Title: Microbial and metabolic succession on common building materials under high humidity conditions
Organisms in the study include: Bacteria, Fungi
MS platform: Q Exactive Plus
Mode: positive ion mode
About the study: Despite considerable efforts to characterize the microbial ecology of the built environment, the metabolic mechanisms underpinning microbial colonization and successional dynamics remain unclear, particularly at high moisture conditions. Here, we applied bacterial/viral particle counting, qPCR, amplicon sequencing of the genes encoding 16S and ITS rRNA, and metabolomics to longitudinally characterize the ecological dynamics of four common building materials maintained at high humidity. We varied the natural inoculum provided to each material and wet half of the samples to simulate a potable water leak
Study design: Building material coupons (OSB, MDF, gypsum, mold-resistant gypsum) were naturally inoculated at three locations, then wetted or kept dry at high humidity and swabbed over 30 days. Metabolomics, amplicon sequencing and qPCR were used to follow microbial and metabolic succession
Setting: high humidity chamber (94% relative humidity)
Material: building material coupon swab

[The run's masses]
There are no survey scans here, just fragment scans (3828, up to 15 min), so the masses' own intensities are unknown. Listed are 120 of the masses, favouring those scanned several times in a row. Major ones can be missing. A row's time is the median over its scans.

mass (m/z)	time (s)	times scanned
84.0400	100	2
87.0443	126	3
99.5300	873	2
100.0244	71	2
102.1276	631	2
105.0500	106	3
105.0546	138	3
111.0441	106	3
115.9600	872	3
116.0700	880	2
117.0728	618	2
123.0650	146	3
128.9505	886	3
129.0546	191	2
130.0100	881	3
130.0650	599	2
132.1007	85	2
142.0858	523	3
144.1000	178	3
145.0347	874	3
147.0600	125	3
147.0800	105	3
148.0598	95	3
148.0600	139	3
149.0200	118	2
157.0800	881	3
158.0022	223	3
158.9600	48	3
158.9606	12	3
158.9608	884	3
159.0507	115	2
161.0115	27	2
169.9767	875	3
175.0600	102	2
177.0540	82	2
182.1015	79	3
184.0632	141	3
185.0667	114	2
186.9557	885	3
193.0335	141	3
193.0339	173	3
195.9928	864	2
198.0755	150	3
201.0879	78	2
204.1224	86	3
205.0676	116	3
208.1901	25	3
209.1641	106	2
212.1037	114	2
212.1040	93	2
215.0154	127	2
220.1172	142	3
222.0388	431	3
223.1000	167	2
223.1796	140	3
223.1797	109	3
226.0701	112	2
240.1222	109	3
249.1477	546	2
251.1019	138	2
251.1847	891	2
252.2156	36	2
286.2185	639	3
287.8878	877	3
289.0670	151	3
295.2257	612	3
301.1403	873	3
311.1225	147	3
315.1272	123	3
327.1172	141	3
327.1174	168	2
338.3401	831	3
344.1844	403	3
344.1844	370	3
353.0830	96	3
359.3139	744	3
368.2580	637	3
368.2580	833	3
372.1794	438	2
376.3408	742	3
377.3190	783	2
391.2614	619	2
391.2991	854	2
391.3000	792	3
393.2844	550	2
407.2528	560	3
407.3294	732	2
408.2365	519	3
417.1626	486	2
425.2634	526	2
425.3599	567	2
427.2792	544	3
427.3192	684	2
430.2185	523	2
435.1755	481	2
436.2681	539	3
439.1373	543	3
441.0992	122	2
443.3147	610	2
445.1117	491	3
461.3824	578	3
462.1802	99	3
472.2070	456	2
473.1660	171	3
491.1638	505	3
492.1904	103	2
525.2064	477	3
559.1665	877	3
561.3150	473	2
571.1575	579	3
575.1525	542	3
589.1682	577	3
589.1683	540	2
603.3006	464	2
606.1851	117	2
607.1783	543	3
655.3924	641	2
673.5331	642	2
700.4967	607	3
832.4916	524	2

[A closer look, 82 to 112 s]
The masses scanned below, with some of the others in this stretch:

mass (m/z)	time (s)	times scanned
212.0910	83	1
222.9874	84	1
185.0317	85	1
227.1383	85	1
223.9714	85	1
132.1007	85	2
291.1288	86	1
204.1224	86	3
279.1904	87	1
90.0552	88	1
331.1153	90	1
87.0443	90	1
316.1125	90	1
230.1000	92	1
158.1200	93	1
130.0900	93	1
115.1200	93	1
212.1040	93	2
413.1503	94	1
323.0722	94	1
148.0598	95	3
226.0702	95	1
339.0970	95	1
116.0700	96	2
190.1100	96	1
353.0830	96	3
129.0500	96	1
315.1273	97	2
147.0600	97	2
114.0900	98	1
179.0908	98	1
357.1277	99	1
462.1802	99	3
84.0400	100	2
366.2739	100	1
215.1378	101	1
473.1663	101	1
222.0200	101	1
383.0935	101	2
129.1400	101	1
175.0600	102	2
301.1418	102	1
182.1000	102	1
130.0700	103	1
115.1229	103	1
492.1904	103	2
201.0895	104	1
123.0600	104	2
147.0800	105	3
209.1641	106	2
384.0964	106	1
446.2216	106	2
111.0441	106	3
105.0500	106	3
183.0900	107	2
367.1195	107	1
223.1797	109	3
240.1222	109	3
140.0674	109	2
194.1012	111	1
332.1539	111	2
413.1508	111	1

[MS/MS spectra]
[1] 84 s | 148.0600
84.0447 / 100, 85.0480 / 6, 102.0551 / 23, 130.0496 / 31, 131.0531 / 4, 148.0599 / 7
Putatively glutamic acid (C5H9NO4, [M+H]+): NC(CCC(=O)O)C(=O)O. Belongs to Organic acids and derivatives / Carboxylic acids and derivatives.
Assigned peaks:
84.0447: C4H6NO+ loss of CH2O2 + H2O
102.0551: C4H8NO2+ loss of CH2O2
130.0496: C5H8NO3+ loss of H2O
148.0599: C5H10NO4+ precursor

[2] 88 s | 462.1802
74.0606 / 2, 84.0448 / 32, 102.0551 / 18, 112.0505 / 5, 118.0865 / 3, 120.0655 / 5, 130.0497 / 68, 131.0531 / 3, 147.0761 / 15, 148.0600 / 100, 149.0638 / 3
By mass alone: 147.0761 C5H11N2O3+, 130.0497 C5H8NO3+, 120.0655 C4H10NO3+, 102.0551 C4H8NO2+, 84.0448 C4H6NO+.

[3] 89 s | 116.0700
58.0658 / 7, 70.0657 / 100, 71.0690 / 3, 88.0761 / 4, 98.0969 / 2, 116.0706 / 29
Ion formula C5H10NO2+; adduct and structure open. Class: Carboxylic acids and derivatives.
Assigned peaks:
58.0658: C3H8N+ loss of C2H2O2
70.0657: C4H8N+ loss of CH2O2
116.0706: C5H10NO2+ precursor

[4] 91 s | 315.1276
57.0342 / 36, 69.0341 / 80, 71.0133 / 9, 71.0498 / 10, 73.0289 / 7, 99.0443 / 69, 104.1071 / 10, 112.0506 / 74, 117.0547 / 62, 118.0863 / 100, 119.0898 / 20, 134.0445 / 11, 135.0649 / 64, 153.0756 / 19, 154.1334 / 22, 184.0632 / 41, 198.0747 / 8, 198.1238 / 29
Likely formula C11H22O10 ([M+H]+, ion C11H23O10+).
Assigned peaks:
57.0342: C3H5O+
69.0341: C4H5O+
71.0133: C3H3O2+
71.0498: C4H7O+
73.0289: C3H5O2+
99.0443: C5H7O2+
117.0547: C5H9O3+ loss of C6H14O7
135.0649: C5H11O4+ loss of C6H12O6
153.0756: C5H13O5+ loss of C6H10O5

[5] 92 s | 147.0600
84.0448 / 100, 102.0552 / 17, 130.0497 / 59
By mass alone: 84.0448 C4H6NO+.

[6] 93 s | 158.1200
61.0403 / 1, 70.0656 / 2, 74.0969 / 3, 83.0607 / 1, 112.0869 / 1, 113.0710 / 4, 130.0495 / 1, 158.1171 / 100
By mass alone: 74.0969 C4H12N+, 70.0656 C4H8N+.

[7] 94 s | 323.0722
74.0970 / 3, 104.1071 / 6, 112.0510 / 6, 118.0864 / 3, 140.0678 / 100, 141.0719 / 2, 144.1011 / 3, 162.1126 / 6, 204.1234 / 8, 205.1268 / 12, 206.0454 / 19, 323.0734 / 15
By mass alone: 104.1071 C5H14NO+.

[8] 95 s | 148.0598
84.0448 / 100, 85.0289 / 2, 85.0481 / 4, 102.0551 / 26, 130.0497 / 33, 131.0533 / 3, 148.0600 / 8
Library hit: glutamic acid; C5H9NO4; [M+H]+; NC(CCC(=O)O)C(=O)O. (Organic acids and derivatives > Carboxylic acids and derivatives).
Assigned peaks:
84.0448: C4H6NO+ loss of CH2O2 + H2O
85.0289: C4H5O2+ loss of CH5NO2
102.0551: C4H8NO2+ loss of CH2O2
130.0497: C5H8NO3+ loss of H2O
148.0600: C5H10NO4+ precursor

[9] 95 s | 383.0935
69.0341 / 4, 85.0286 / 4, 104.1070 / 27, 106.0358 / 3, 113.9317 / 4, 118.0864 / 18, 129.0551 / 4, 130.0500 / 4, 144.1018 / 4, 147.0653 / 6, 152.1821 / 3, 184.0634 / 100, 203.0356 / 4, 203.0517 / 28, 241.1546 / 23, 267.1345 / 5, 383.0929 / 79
By mass alone: 118.0864 C5H12NO2+, 104.1070 C5H14NO+.

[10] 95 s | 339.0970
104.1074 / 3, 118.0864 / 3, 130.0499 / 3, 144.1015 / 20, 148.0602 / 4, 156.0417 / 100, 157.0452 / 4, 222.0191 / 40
Candidate ion formulas, none certain: C18H15N2O5+, score 0.45.

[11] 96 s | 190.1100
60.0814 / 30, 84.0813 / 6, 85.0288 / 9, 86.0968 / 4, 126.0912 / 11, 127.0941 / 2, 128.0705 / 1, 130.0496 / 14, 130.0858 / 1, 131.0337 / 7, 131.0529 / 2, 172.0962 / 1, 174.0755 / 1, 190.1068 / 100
By mass alone: 86.0968 C5H12N+, 84.0813 C5H10N+, 60.0814 C3H10N+.

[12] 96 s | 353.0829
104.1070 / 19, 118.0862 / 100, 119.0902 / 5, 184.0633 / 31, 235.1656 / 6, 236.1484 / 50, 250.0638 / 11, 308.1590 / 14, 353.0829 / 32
Elutes with scan 4, and together they fit one molecule, C11H22O10, as [M+H]+ there and [M+K]+ here. Going by this scan only: By mass alone: 118.0862 C5H12NO2+, 104.1070 C5H14NO+.

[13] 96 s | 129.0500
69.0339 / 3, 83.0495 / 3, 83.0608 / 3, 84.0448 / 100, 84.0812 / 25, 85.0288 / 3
No confident match or formula.

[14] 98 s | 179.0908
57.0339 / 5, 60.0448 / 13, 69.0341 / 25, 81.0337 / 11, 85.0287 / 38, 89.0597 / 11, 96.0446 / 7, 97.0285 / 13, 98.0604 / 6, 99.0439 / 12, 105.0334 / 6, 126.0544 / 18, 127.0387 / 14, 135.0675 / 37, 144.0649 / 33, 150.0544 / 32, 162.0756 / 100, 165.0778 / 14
Likely formula C7H14O5 ([M+H]+, ion C7H15O5+). Some main peaks are unassigned, so the spectrum may be mixed.

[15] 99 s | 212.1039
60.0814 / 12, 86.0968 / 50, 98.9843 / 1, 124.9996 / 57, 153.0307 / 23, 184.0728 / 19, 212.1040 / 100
[M]+ of C7H19NO4P, probably 2-[ethoxy(hydroxy)phosphoryl]oxyethyl-trimethylazanium, CCOP(=O)(O)OCC[N+](C)(C)C.
Structure candidates for C7H19NO4P [M]+, most likely first:
2-[ethoxy(hydroxy)phosphoryl]oxyethyl-trimethylazanium, CCOP(=O)(O)OCC[N+](C)(C)C (79%)
something else (21%)
Assigned peaks:
60.0814: C3H10N+ protonated trimethylamine
86.0968: C5H12N+ loss of C2H7O4P
124.9996: C2H6O4P+ loss of C5H13N
153.0307: C4H10O4P+ from *CCOP(=O)(O)OCC
184.0728: C5H15NO4P+ phosphocholine head group
212.1040: C7H19NO4P+ precursor

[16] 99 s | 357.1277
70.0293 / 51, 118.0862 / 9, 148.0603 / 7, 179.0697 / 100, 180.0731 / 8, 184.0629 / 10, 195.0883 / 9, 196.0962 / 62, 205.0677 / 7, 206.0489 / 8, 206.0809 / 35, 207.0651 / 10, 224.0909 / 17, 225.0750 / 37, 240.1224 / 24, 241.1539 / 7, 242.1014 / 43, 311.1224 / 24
Best ion formula, uncertain: C15H21N2O8+.
Assigned peaks:
70.0293: C3H4NO+
118.0862: C5H12NO2+
148.0603: C5H10NO4+
179.0697: C10H11O3+ loss of C5H10N2O5
196.0962: C10H14NO3+ loss of C5H7NO5
206.0809: C11H12NO3+ loss of C4H9NO5
207.0651: C11H11O4+ loss of C4H10N2O4
224.0909: C11H14NO4+ loss of C4H7NO4
225.0750: C11H13O5+ loss of C4H8N2O3
240.1224: C12H18NO4+ loss of C3H3NO4
241.1539: C12H21N2O3+ loss of C3O5
242.1014: C11H16NO5+ loss of C4H5NO3
311.1224: C14H19N2O6+ loss of CH2O2

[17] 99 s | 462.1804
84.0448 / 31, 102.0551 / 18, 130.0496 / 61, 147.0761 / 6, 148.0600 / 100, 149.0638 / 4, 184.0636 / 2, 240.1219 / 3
By mass alone: 147.0761 C5H11N2O3+, 130.0496 C5H8NO3+, 102.0551 C4H8NO2+, 84.0448 C4H6NO+.

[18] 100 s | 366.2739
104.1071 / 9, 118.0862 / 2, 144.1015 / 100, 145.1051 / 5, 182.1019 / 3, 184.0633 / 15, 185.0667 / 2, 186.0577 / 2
Candidate ion formulas, none certain: C20H36N3O3+, score 0.82. If right, neutral C20H35N3O3, [M+H]+. Under C20H36N3O3+: fragment formulas: 144.1015 C7H14NO2+, 104.1071 C5H14NO+.

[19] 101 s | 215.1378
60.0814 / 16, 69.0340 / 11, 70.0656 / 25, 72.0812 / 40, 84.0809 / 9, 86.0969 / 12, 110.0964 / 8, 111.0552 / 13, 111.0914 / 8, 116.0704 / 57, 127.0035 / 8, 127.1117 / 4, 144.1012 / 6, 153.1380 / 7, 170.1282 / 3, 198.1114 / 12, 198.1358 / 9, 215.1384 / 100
Ion formula C10H19N2O3+; adduct and structure open.
Assigned peaks:
60.0814: C3H10N+ loss of C7H9NO3
69.0340: C4H5O+ loss of C6H14N2O2
70.0656: C4H8N+ loss of C6H11NO3
72.0812: C4H10N+ loss of C6H9NO3
84.0809: C5H10N+ loss of C5H9NO3
86.0969: C5H12N+ loss of C5H7NO3
110.0964: C7H12N+ loss of C3H7NO3
111.0552: C5H7N2O+ loss of C5H12O2
111.0914: C6H11N2+ loss of C4H8O3
116.0704: C5H10NO2+ loss of C5H9NO
127.1117: C8H15O+ loss of C2H4N2O2
144.1012: C7H14NO2+ loss of C3H5NO
153.1380: C9H17N2+ loss of CH2O3
198.1114: C10H16NO3+ loss of NH3
215.1384: C10H19N2O3+ precursor

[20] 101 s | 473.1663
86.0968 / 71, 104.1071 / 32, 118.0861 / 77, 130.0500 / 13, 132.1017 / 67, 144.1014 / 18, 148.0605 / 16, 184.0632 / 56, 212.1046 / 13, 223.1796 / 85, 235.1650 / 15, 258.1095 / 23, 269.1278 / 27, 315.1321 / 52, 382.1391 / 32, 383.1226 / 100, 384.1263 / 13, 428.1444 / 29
By mass alone: 130.0500 C5H8NO3+, 118.0861 C5H12NO2+, 104.1071 C5H14NO+, 86.0968 C5H12N+.

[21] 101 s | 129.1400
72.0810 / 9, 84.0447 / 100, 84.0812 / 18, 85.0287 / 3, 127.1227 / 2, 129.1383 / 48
Likely formula C7H16N2 ([M+H]+, ion C7H17N2+). Some main peaks are unassigned, so the spectrum may be mixed.

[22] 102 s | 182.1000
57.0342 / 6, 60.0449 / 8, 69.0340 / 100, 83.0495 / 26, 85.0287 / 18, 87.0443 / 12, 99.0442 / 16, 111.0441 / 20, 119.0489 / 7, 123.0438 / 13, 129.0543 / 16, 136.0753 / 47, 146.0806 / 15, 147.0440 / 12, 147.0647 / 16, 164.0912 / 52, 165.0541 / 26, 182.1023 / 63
Likely formula C6H15NO5 ([M+H]+, ion C6H16NO5+). Class: Organooxygen compounds.
Structure candidates for C6H15NO5 [M+H]+, most likely first:
Glucamine, NCC(O)C(O)C(O)C(O)CO (21%)
something else (79%)
Assigned peaks:
57.0342: C3H5O+
60.0449: C2H6NO+ loss of C4H10O4
69.0340: C4H5O+
83.0495: C5H7O+
85.0287: C4H5O2+
87.0443: C4H7O2+
99.0442: C5H7O2+
111.0441: C6H7O2+
129.0543: C6H9O3+ loss of 2 H2O + NH3
146.0806: C6H12NO3+ loss of 2 H2O
147.0647: C6H11O4+ loss of H2O + NH3
164.0912: C6H14NO4+ loss of H2O
182.1023: C6H16NO5+ precursor

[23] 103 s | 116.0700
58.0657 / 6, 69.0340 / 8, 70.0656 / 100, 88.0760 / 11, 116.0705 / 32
Ion formula C5H10NO2+; adduct and structure open. Class: Carboxylic acids and derivatives.
Assigned peaks:
58.0657: C3H8N+ loss of C2H2O2
69.0340: C4H5O+ loss of CH5NO
70.0656: C4H8N+ loss of CH2O2
88.0760: C4H10NO+ loss of CO
116.0705: C5H10NO2+ precursor

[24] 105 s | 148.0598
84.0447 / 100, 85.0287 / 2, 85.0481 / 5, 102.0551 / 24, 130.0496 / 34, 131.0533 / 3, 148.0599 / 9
C5H9NO4, seen as [M+H]+. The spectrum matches glutamic acid, OC(=O)CCC(N)C(=O)O (MSI level 2).
Assigned peaks:
84.0447: C4H6NO+ loss of CH2O2 + H2O
85.0287: C4H5O2+ loss of CH5NO2
102.0551: C4H8NO2+ loss of CH2O2
130.0496: C5H8NO3+ loss of H2O
148.0599: C5H10NO4+ precursor

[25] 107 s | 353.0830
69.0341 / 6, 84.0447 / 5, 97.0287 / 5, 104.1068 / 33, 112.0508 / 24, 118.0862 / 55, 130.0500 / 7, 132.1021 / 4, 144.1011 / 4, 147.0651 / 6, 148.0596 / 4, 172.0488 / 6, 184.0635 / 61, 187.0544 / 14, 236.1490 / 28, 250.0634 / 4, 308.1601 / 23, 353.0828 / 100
This mass peaks at the same time as that of scan 4, and the two masses fit one molecule, C11H22O10, as [M+H]+ there and [M+K]+ here. From this scan alone: By mass alone: 132.1021 C6H14NO2+, 130.0500 C5H8NO3+, 118.0862 C5H12NO2+, 104.1068 C5H14NO+, 97.0287 C5H5O2+, 84.0447 C4H6NO+, 69.0341 C4H5O+.

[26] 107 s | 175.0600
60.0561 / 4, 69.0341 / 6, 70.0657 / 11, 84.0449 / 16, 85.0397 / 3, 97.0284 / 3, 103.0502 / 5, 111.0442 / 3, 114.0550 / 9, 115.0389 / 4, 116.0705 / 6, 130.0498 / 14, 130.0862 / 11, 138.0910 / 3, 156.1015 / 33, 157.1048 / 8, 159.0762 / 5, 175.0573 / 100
Losses from the precursor: C2H4O2 to 115.0389. By mass alone: 130.0498 C5H8NO3+, 115.0389 C5H7O3+, 114.0550 C5H8NO2+, 111.0442 C6H7O2+, 103.0502 C3H7N2O2+, 97.0284 C5H5O2+, 85.0397 C3H5N2O+, 84.0449 C4H6NO+, 70.0657 C4H8N+, 69.0341 C4H5O+.

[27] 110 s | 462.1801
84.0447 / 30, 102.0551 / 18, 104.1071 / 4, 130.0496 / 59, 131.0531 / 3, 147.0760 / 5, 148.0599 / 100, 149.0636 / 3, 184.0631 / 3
By mass alone: 147.0760 C5H11N2O3+, 130.0496 C5H8NO3+, 102.0551 C4H8NO2+, 84.0447 C4H6NO+.

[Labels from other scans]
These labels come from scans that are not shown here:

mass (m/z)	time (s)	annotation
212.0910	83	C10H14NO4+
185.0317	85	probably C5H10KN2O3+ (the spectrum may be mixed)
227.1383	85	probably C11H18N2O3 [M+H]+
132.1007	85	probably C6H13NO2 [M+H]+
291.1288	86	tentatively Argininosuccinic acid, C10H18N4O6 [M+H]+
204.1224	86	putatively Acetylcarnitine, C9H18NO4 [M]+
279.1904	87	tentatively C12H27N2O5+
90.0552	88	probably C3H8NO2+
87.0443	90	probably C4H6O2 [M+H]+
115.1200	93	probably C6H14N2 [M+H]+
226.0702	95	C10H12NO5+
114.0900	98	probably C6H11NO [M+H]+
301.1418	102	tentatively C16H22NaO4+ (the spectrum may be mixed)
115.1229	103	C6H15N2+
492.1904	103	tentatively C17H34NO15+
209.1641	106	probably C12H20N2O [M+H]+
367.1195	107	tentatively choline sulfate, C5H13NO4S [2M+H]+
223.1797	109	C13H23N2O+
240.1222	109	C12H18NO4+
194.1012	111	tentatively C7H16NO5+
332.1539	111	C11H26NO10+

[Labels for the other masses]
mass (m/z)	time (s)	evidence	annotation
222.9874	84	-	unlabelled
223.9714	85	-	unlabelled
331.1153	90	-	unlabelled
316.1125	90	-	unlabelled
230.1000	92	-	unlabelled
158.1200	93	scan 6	unlabelled
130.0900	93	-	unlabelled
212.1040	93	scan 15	likely 2-[ethoxy(hydroxy)phosphoryl]oxyethyl-trimethylazanium, C7H19NO4P [M]+
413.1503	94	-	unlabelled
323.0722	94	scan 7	unlabelled
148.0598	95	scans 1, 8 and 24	putatively glutamic acid, C5H9NO4 [M+H]+
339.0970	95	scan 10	unlabelled
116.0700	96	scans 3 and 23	C5H10NO2+
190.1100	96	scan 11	unlabelled
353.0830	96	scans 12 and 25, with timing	probably [M+K]+ of the molecule that gives 315.1273 (C11H22O10)
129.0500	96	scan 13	unlabelled
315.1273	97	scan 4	probably C11H22O10 [M+H]+
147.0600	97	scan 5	unlabelled
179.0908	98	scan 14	probably C7H14O5 [M+H]+ (the spectrum may be mixed)
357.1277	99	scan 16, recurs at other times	tentatively C15H21N2O8+ (perhaps background, or a peak's tail)
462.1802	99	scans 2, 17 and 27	unlabelled
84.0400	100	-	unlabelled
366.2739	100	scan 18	unlabelled
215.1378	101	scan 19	C10H19N2O3+
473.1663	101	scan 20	unlabelled
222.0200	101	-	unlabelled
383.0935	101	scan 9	unlabelled
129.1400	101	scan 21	probably C7H16N2 [M+H]+ (the spectrum may be mixed)
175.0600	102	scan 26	unlabelled
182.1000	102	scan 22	probably C6H15NO5 [M+H]+
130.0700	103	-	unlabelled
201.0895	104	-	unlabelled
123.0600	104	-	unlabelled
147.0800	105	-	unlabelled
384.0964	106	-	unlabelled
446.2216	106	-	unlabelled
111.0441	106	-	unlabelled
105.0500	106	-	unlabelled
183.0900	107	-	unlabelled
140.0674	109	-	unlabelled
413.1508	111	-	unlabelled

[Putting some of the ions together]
- At 97 s, 2 masses probably come from one molecule, C11H22O10: 315.1273 [M+H]+ and 353.0830 [M+K]+.